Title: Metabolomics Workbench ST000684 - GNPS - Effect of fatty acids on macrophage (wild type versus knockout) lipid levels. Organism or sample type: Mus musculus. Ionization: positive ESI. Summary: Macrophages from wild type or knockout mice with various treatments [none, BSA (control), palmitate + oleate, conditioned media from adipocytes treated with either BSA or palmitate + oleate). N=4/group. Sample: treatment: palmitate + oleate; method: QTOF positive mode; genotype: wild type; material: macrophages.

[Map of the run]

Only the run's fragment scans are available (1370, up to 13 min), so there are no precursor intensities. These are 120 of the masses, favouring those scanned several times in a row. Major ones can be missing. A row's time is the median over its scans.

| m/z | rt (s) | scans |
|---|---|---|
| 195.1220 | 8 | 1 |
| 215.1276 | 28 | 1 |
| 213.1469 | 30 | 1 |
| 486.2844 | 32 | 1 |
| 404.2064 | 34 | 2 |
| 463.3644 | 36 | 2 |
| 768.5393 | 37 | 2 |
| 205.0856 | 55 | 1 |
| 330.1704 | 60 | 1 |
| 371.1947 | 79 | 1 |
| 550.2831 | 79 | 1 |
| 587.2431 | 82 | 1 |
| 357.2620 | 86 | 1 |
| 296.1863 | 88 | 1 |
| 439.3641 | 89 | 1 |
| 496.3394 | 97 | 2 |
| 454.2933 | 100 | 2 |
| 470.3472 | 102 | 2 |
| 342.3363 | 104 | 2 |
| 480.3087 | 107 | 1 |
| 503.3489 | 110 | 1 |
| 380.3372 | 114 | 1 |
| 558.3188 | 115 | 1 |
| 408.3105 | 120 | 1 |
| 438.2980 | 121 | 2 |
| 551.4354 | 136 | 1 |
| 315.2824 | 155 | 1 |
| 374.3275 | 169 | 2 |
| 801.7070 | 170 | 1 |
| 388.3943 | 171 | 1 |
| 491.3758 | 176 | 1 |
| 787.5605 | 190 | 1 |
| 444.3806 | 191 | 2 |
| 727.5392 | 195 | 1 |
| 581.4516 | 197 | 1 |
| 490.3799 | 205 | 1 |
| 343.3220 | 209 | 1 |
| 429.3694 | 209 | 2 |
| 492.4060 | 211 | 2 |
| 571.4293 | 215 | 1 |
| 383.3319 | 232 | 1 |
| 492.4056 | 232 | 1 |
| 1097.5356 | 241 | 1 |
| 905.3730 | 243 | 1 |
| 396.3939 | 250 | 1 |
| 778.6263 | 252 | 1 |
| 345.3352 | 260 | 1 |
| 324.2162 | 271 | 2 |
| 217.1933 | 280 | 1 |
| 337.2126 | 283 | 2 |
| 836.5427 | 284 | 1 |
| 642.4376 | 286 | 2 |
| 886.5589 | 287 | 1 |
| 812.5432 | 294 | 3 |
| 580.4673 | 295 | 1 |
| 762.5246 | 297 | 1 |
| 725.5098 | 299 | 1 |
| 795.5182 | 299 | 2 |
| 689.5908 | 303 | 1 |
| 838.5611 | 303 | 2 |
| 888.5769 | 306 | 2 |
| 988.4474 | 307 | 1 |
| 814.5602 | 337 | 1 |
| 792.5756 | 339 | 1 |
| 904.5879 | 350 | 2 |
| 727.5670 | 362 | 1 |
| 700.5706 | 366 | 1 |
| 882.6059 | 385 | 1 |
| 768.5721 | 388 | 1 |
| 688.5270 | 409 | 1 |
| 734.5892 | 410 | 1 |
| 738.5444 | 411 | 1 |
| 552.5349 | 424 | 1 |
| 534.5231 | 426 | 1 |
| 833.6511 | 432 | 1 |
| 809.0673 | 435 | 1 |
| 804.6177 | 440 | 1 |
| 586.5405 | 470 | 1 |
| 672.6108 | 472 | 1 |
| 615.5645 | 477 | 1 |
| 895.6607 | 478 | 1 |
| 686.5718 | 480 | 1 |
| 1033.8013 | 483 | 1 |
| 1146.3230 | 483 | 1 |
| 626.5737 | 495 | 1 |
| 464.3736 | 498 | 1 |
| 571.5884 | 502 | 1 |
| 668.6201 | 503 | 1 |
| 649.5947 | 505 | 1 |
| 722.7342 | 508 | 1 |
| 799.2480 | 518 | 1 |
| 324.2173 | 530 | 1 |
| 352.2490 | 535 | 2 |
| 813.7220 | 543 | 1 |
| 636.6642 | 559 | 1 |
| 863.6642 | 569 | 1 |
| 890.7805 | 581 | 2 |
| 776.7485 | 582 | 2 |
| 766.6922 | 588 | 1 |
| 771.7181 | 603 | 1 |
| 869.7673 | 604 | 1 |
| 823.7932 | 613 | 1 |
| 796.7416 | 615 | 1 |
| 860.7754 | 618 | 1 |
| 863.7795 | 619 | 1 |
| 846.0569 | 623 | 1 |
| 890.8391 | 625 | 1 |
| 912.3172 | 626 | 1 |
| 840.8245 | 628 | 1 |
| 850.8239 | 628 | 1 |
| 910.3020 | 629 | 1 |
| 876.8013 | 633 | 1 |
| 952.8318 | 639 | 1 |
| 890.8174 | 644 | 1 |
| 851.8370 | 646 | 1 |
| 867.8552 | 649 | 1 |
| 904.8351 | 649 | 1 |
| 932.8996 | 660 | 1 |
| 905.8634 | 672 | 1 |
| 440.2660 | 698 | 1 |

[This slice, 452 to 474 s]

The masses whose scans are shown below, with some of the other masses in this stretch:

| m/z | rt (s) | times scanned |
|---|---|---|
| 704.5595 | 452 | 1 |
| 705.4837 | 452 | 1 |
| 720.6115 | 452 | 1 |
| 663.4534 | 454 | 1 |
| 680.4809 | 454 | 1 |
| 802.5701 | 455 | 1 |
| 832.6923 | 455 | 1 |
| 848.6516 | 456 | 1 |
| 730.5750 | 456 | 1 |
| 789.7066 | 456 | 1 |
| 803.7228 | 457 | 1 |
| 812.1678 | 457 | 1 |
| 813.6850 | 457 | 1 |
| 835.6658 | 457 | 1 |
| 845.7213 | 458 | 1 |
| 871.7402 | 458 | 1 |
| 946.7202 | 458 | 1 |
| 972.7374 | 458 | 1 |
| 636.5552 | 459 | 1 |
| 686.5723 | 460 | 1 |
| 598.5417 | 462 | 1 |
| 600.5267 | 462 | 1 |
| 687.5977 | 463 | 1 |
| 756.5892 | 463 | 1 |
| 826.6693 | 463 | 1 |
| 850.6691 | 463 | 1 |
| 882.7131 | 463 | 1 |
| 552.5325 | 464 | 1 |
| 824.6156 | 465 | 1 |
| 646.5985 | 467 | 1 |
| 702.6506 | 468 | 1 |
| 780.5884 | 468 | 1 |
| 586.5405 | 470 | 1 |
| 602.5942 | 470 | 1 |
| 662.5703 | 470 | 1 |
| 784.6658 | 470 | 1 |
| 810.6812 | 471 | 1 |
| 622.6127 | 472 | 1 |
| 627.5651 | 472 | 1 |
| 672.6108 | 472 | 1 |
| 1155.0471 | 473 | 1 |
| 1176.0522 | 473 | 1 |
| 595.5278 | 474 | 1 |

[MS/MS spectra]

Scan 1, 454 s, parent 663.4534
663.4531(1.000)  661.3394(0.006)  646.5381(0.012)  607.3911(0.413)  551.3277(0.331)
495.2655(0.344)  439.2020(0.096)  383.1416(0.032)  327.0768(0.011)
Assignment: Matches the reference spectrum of Tris(2,4-di-tert-butylphenyl)phosphate. Formula C42H63O4P, ion [M+H]+, structure CC(C)(C)c1ccc(OP(=O)(Oc2ccc(C(C)(C)C)cc2C(C)(C)C)Oc2ccc(C(C)(C)C)cc2C(C)(C)C)c(C(C)(C)C)c1. Regioisomers cannot be ruled out by MS2. Compound class: Organic phosphoric acids and derivatives.
Fragment ions:
- 663.4531 = C42H64O4P+ (precursor)
- 607.3911 = C38H56O4P+
- 551.3277 = C34H48O4P+
- 495.2655 = C30H40O4P+
- 439.2020 = C26H32O4P+
- 383.1416 = C22H24O4P+

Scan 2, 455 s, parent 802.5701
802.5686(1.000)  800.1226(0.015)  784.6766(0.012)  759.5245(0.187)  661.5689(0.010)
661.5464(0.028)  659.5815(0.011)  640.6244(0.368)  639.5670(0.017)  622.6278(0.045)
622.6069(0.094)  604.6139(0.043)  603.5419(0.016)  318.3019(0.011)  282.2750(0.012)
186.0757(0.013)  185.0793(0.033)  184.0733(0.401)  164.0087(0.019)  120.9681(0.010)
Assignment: The ion is C45H82NNaO7P+. Class: Glycerophospholipids. Another ion of the same compound would help confirm this.
Fragment ions:
- 802.5686 = C45H82NNaO7P+ (precursor)
- 759.5245 = C43H77NaO7P+
- 164.0087 = C2H8NNaO4P+

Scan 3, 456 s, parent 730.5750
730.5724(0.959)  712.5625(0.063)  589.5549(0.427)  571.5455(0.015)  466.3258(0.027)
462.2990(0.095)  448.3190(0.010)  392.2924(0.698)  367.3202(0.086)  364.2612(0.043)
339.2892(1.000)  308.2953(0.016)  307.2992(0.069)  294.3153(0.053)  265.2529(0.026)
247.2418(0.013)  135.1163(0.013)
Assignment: A weak lead: PE O-36:2, C41H80NO7P, [M+H]+.
Fragment ions:
- 730.5724 = C41H81NO7P+ (precursor)
- 712.5625 = C41H79NO6P+
- 589.5549 = C39H73O3+
- 462.2990 = C23H45NO6P+
- 367.3202 = C23H43O3+
- 339.2892 = C21H39O3+
- 307.2992 = C21H39O+
- 294.3153 = C20H40N+

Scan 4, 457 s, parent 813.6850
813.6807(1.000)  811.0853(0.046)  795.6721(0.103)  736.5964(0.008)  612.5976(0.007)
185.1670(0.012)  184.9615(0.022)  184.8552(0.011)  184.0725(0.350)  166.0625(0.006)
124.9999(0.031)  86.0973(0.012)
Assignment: Fragments are those of a sphingomyelin. Mass fits SM 42:2;O2, C47H93N2O6P, as [M+H]+. Sum composition; the individual chains are not resolved.
Fragment ions:
- 813.6807 = C47H94N2O6P+ (precursor)
- 795.6721 = C47H92N2O5P+
- 184.0725 = C5H15NO4P+
- 124.9999 = C2H6O4P+

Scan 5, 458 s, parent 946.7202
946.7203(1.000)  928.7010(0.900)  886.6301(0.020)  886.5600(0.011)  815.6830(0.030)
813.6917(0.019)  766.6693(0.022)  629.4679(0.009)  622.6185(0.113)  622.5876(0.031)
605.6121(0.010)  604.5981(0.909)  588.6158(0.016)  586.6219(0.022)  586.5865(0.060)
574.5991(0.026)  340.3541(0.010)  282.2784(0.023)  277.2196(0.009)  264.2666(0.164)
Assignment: Level 3: C52H99NO13 | [M+H]+ | Hex2Cer 18:1;O2/22:0 or isomer. Belongs to dihexosylceramide.
Fragment ions:
- 946.7203 = C52H100NO13+ (precursor)
- 604.5981 = C40H78NO2+
- 282.2784 = C18H36NO+
- 264.2666 = C18H34N+

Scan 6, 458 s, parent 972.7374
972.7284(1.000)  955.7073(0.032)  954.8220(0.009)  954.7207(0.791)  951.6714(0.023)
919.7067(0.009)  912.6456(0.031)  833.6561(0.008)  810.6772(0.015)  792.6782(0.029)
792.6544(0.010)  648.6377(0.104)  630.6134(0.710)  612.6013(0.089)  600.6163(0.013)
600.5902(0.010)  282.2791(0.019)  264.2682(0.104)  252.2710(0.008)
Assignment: A weak lead: Hex2Cer 42:2;O2, C54H101NO13, [M+H]+.
Fragment ions:
- 972.7284 = C54H102NO13+ (precursor)
- 955.7073 = C54H99O13+
- 954.7207 = C54H100NO12+
- 264.2682 = C18H34N+

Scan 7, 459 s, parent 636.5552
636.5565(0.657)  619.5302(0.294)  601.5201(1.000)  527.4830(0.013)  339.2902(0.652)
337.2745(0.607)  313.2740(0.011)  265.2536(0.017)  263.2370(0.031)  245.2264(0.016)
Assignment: [M+NH4]+ of DG 18:1_18:2, C39H70O5 (rule-based lipid annotation).
Fragment ions:
- 636.5565 = C39H74NO5+ (precursor)
- 619.5302 = C39H71O5+
- 601.5201 = C39H69O4+
- 339.2902 = C21H39O3+
- 337.2745 = C21H37O3+

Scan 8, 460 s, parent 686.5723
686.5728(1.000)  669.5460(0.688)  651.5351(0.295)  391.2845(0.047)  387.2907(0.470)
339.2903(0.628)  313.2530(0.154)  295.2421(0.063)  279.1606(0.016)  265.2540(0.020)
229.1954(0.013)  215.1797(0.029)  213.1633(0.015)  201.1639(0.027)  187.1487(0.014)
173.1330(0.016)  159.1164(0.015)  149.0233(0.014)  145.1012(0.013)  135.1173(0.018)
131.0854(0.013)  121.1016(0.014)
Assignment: Level 3: DG 18:1_22:5 | C43H72O5 | [M+NH4]+.
Fragment ions:
- 686.5728 = C43H76NO5+ (precursor)
- 669.5460 = C43H73O5+
- 651.5351 = C43H71O4+
- 391.2845 = C24H39O4+
- 387.2907 = C25H39O3+
- 339.2903 = C21H39O3+
- 313.2530 = C22H33O+
- 295.2421 = C22H31+
- 215.1797 = C16H23+

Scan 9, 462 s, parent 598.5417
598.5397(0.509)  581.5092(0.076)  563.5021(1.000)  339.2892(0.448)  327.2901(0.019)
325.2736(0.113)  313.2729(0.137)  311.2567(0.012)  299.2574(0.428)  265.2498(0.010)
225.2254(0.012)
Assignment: diacylglycerol; DG 15:0_18:1; C36H68O5; [M+NH4]+.
Fragment ions:
- 598.5397 = C36H72NO5+ (precursor)
- 563.5021 = C36H67O4+
- 339.2892 = C21H39O3+
- 325.2736 = C20H37O3+
- 313.2729 = C19H37O3+
- 299.2574 = C18H35O3+

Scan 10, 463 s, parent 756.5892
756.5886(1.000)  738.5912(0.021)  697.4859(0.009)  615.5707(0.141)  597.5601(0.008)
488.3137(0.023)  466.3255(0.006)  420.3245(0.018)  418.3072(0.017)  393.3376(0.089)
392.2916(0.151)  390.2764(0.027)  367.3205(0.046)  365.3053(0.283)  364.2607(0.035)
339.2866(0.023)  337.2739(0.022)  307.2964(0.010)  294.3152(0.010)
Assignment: [M+H]+ of PE O-38:3, C43H82NO7P.
Fragment ions:
- 756.5886 = C43H83NO7P+ (precursor)
- 615.5707 = C41H75O3+
- 488.3137 = C25H47NO6P+
- 420.3245 = C22H47NO4P+
- 418.3072 = C22H45NO4P+
- 393.3376 = C25H45O3+
- 392.2916 = C20H43NO4P+
- 367.3205 = C23H43O3+
- 365.3053 = C23H41O3+
- 364.2607 = C18H39NO4P+
- 337.2739 = C21H37O3+

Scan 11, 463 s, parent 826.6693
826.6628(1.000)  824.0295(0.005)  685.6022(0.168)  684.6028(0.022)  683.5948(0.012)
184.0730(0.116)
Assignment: [M+H]+ of PC O-40:3, C48H92NO7P (rule-based lipid annotation).
Fragment ions:
- 826.6628 = C48H93NO7P+ (precursor)
- 684.6028 = C41H83NO4P+
- 683.5948 = C45H79O4+
- 184.0730 = C5H15NO4P+

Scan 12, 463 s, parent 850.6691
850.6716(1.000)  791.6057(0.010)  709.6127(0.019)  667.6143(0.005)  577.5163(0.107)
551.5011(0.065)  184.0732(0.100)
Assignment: ether phosphatidylcholine; PC O-42:5; C50H92NO7P; [M+H]+. Sum composition; the individual chains are not resolved.
Fragment ions:
- 850.6716 = C50H93NO7P+ (precursor)
- 577.5163 = C37H69O4+
- 551.5011 = C35H67O4+
- 184.0732 = C5H15NO4P+

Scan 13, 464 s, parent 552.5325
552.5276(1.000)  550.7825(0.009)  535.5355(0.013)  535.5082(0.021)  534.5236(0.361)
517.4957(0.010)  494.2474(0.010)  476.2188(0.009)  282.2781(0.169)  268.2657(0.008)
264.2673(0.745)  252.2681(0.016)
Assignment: [M+H]+ of Cer 18:1;O2/17:0, C35H69NO3 (rule-based lipid annotation).
Fragment ions:
- 534.5236 = C35H68NO2+
- 282.2781 = C18H36NO+
- 264.2673 = C18H34N+

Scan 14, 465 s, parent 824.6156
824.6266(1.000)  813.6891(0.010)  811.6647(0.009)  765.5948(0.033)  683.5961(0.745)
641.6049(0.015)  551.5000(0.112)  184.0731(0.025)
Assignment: phosphatidylethanolamine; PE 42:4; C47H86NO8P; [M+H]+.
Fragment ions:
- 683.5961 = C45H79O4+
- 551.5000 = C35H67O4+

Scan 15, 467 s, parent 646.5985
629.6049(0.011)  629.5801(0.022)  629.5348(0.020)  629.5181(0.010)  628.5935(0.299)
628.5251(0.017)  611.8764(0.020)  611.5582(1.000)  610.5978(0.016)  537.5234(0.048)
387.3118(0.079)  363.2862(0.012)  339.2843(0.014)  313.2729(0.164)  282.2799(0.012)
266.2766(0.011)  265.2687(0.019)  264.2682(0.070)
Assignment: Ion C38H80NO6+, likely [M+NH4]+ of C38H76O6; structure open. Class: Glycerolipids.
Candidates for C38H76O6 [M+NH4]+, with the chance of each:
- CCCCCCCCCCCCCCCCOCC(O)COCC(O)COC(=O)CCCCCCCCCCCCCCC (in silico), p=10%
- CCCCCCCCCCCCCCCCOCC(COCC(O)CO)OC(=O)CCCCCCCCCCCCCCC (in silico), p=4%
- none of these, p=86%
Fragment ions:
- 611.5582 = C38H75O5+
- 537.5234 = C35H69O3+
- 313.2729 = C19H37O3+
- 264.2682 = C18H34N+

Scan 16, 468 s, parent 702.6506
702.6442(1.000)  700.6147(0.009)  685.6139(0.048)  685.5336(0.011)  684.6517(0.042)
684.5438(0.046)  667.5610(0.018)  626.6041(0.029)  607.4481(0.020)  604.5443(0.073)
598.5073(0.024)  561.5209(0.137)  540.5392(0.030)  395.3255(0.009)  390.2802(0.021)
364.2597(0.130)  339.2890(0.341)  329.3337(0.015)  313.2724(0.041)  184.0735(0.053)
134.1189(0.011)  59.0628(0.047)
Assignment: Tentative formulas, best first: C44H84N3O3+, score 0.44. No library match.

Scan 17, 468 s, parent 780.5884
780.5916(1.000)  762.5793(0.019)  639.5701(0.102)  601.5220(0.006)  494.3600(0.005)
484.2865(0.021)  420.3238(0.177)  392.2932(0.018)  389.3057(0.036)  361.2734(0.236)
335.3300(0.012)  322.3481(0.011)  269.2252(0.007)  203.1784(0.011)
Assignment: Ion C45H83NO7P+, likely [M+H]+ of C45H82NO7P; structure open. Class: Glycerophospholipids.
Fragment ions:
- 780.5916 = C45H83NO7P+ (precursor)
- 762.5793 = C45H81NO6P+
- 639.5701 = C43H75O3+
- 389.3057 = C25H41O3+
- 361.2734 = C23H37O3+
- 335.3300 = C23H43O+
- 322.3481 = C22H44N+
- 203.1784 = C15H23+

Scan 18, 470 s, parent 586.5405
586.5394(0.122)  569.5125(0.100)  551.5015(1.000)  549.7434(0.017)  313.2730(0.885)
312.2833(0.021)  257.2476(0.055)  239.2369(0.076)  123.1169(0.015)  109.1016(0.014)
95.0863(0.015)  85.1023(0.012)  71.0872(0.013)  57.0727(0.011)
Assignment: Fragments are those of a diacylglycerol. Mass fits DG 16:0_16:0, C35H68O5, as [M+NH4]+. Branching and the place of the chain on the backbone are not determined.
Fragment ions:
- 586.5394 = C35H72NO5+ (precursor)
- 569.5125 = C35H69O5+
- 551.5015 = C35H67O4+
- 313.2730 = C19H37O3+
- 257.2476 = C16H33O2+
- 239.2369 = C16H31O+

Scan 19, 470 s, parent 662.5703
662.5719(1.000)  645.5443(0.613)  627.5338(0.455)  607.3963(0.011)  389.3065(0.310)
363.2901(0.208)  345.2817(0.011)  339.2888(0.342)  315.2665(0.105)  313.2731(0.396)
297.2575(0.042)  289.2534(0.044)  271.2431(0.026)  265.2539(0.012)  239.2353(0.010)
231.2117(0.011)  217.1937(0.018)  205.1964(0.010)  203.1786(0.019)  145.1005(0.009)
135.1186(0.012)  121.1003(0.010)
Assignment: Fragments are those of a diacylglycerol. Mass fits DG 38:4, C41H72O5, as [M+NH4]+.
Fragment ions:
- 662.5719 = C41H76NO5+ (precursor)
- 645.5443 = C41H73O5+
- 627.5338 = C41H71O4+
- 389.3065 = C25H41O3+
- 363.2901 = C23H39O3+
- 339.2888 = C21H39O3+
- 315.2665 = C22H35O+
- 313.2731 = C19H37O3+
- 297.2575 = C22H33+
- 289.2534 = C20H33O+
- 271.2431 = C20H31+

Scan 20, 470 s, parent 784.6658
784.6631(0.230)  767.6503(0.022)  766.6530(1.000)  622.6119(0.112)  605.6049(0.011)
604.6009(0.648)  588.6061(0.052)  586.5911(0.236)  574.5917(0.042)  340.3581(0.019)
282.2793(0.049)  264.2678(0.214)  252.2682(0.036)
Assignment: Ion C46H90NO8+, likely [M+H]+ of C46H89NO8; structure open. Class: Sphingolipids.
Fragment ions:
- 784.6631 = C46H90NO8+ (precursor)
- 766.6530 = C46H88NO7+
- 622.6119 = C40H80NO3+
- 604.6009 = C40H78NO2+
- 588.6061 = C40H78NO+
- 586.5911 = C40H76NO+
- 574.5917 = C39H76NO+
- 282.2793 = C18H36NO+
- 264.2678 = C18H34N+

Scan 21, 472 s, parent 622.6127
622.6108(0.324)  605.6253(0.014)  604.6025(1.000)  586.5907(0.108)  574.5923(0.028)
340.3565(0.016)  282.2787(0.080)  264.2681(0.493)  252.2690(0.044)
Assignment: The fragments point to ceramide: Cer 18:1;O2/22:0, C40H79NO3, [M+H]+.
Fragment ions:
- 622.6108 = C40H80NO3+ (precursor)
- 604.6025 = C40H78NO2+
- 586.5907 = C40H76NO+
- 282.2787 = C18H36NO+
- 264.2681 = C18H34N+
- 252.2690 = C17H34N+

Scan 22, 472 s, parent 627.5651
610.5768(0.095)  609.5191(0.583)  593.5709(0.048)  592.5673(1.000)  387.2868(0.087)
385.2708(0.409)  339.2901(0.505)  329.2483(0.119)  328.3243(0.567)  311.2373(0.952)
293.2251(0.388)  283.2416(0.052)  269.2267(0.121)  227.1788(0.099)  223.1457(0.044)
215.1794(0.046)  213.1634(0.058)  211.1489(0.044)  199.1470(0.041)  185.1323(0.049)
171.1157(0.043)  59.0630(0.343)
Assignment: The ion is C40H76NaO3+. Another ion of the same compound would help confirm this.

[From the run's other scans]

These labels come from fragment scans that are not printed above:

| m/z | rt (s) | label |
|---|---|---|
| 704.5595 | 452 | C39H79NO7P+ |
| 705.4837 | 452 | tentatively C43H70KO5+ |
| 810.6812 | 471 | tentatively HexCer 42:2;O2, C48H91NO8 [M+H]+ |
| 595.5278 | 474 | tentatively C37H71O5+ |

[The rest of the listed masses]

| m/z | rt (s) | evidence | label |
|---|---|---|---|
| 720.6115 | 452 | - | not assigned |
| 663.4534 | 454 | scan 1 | putatively Tris(2,4-di-tert-butylphenyl)phosphate, C42H63O4P [M+H]+, usually a lab contaminant |
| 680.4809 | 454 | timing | probably [M+NH4]+ of the molecule that gives 663.4534 (putatively Tris(2,4-di-tert-butylphenyl)phosphate), usually a lab contaminant |
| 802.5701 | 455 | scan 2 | probably C45H82NNaO7P+ |
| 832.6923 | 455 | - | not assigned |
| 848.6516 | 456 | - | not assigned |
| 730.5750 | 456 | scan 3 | tentatively PE O-36:2, C41H80NO7P [M+H]+ |
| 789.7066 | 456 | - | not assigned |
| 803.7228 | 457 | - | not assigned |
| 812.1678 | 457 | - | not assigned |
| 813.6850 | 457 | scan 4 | SM 42:2;O2, C47H93N2O6P [M+H]+ |
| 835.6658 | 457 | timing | probably [M+Na]+ of the molecule that gives 813.6850 (SM 42:2;O2) |
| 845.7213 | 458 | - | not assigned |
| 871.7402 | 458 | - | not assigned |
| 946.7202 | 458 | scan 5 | tentatively Hex2Cer 18:1;O2/22:0 or an isomer, C52H99NO13 [M+H]+ |
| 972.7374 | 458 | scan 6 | tentatively Hex2Cer 42:2;O2, C54H101NO13 [M+H]+ |
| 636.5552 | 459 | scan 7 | DG 18:1_18:2, C39H70O5 [M+NH4]+ |
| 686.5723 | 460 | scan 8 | DG 18:1_22:5, C43H72O5 [M+NH4]+ |
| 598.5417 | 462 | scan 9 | DG 15:0_18:1, C36H68O5 [M+NH4]+ |
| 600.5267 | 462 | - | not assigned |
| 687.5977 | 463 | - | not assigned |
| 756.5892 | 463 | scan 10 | PE O-38:3, C43H82NO7P [M+H]+ |
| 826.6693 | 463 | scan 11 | PC O-40:3, C48H92NO7P [M+H]+ |
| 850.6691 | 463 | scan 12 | PC O-42:5, C50H92NO7P [M+H]+ |
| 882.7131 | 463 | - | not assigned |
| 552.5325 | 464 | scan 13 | Cer 18:1;O2/17:0, C35H69NO3 [M+H]+ |
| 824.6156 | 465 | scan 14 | PE 42:4, C47H86NO8P [M+H]+ |
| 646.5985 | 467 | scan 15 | probably C38H76O6 [M+NH4]+ |
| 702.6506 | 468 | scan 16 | not assigned |
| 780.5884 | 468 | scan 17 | probably C45H82NO7P [M+H]+ |
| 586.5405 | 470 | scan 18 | DG 16:0_16:0, C35H68O5 [M+NH4]+ |
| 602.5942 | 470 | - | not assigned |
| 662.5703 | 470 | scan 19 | DG 38:4, C41H72O5 [M+NH4]+ |
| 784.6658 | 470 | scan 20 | probably C46H89NO8 [M+H]+ |
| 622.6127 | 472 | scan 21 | Cer 18:1;O2/22:0, C40H79NO3 [M+H]+ |
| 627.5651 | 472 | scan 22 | probably C40H76NaO3+ |
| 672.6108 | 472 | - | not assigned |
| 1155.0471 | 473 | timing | probably [2M+NH4]+ of the molecule that gives 586.5405 (DG 16:0_16:0) |
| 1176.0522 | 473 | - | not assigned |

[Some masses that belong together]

- At 454 s, 2 masses probably come from one molecule, putatively Tris(2,4-di-tert-butylphenyl)phosphate (C42H63O4P), usually a lab contaminant: 663.4534 [M+H]+ and 680.4809 [M+NH4]+.
- At 457 s, 2 masses probably come from one molecule, SM 42:2;O2 (C47H93N2O6P): 813.6850 [M+H]+ and 835.6658 [M+Na]+.
- At 470 s, 2 masses probably come from one molecule, DG 16:0_16:0 (C35H68O5): 586.5405 [M+NH4]+ and 1155.0471 [2M+NH4]+.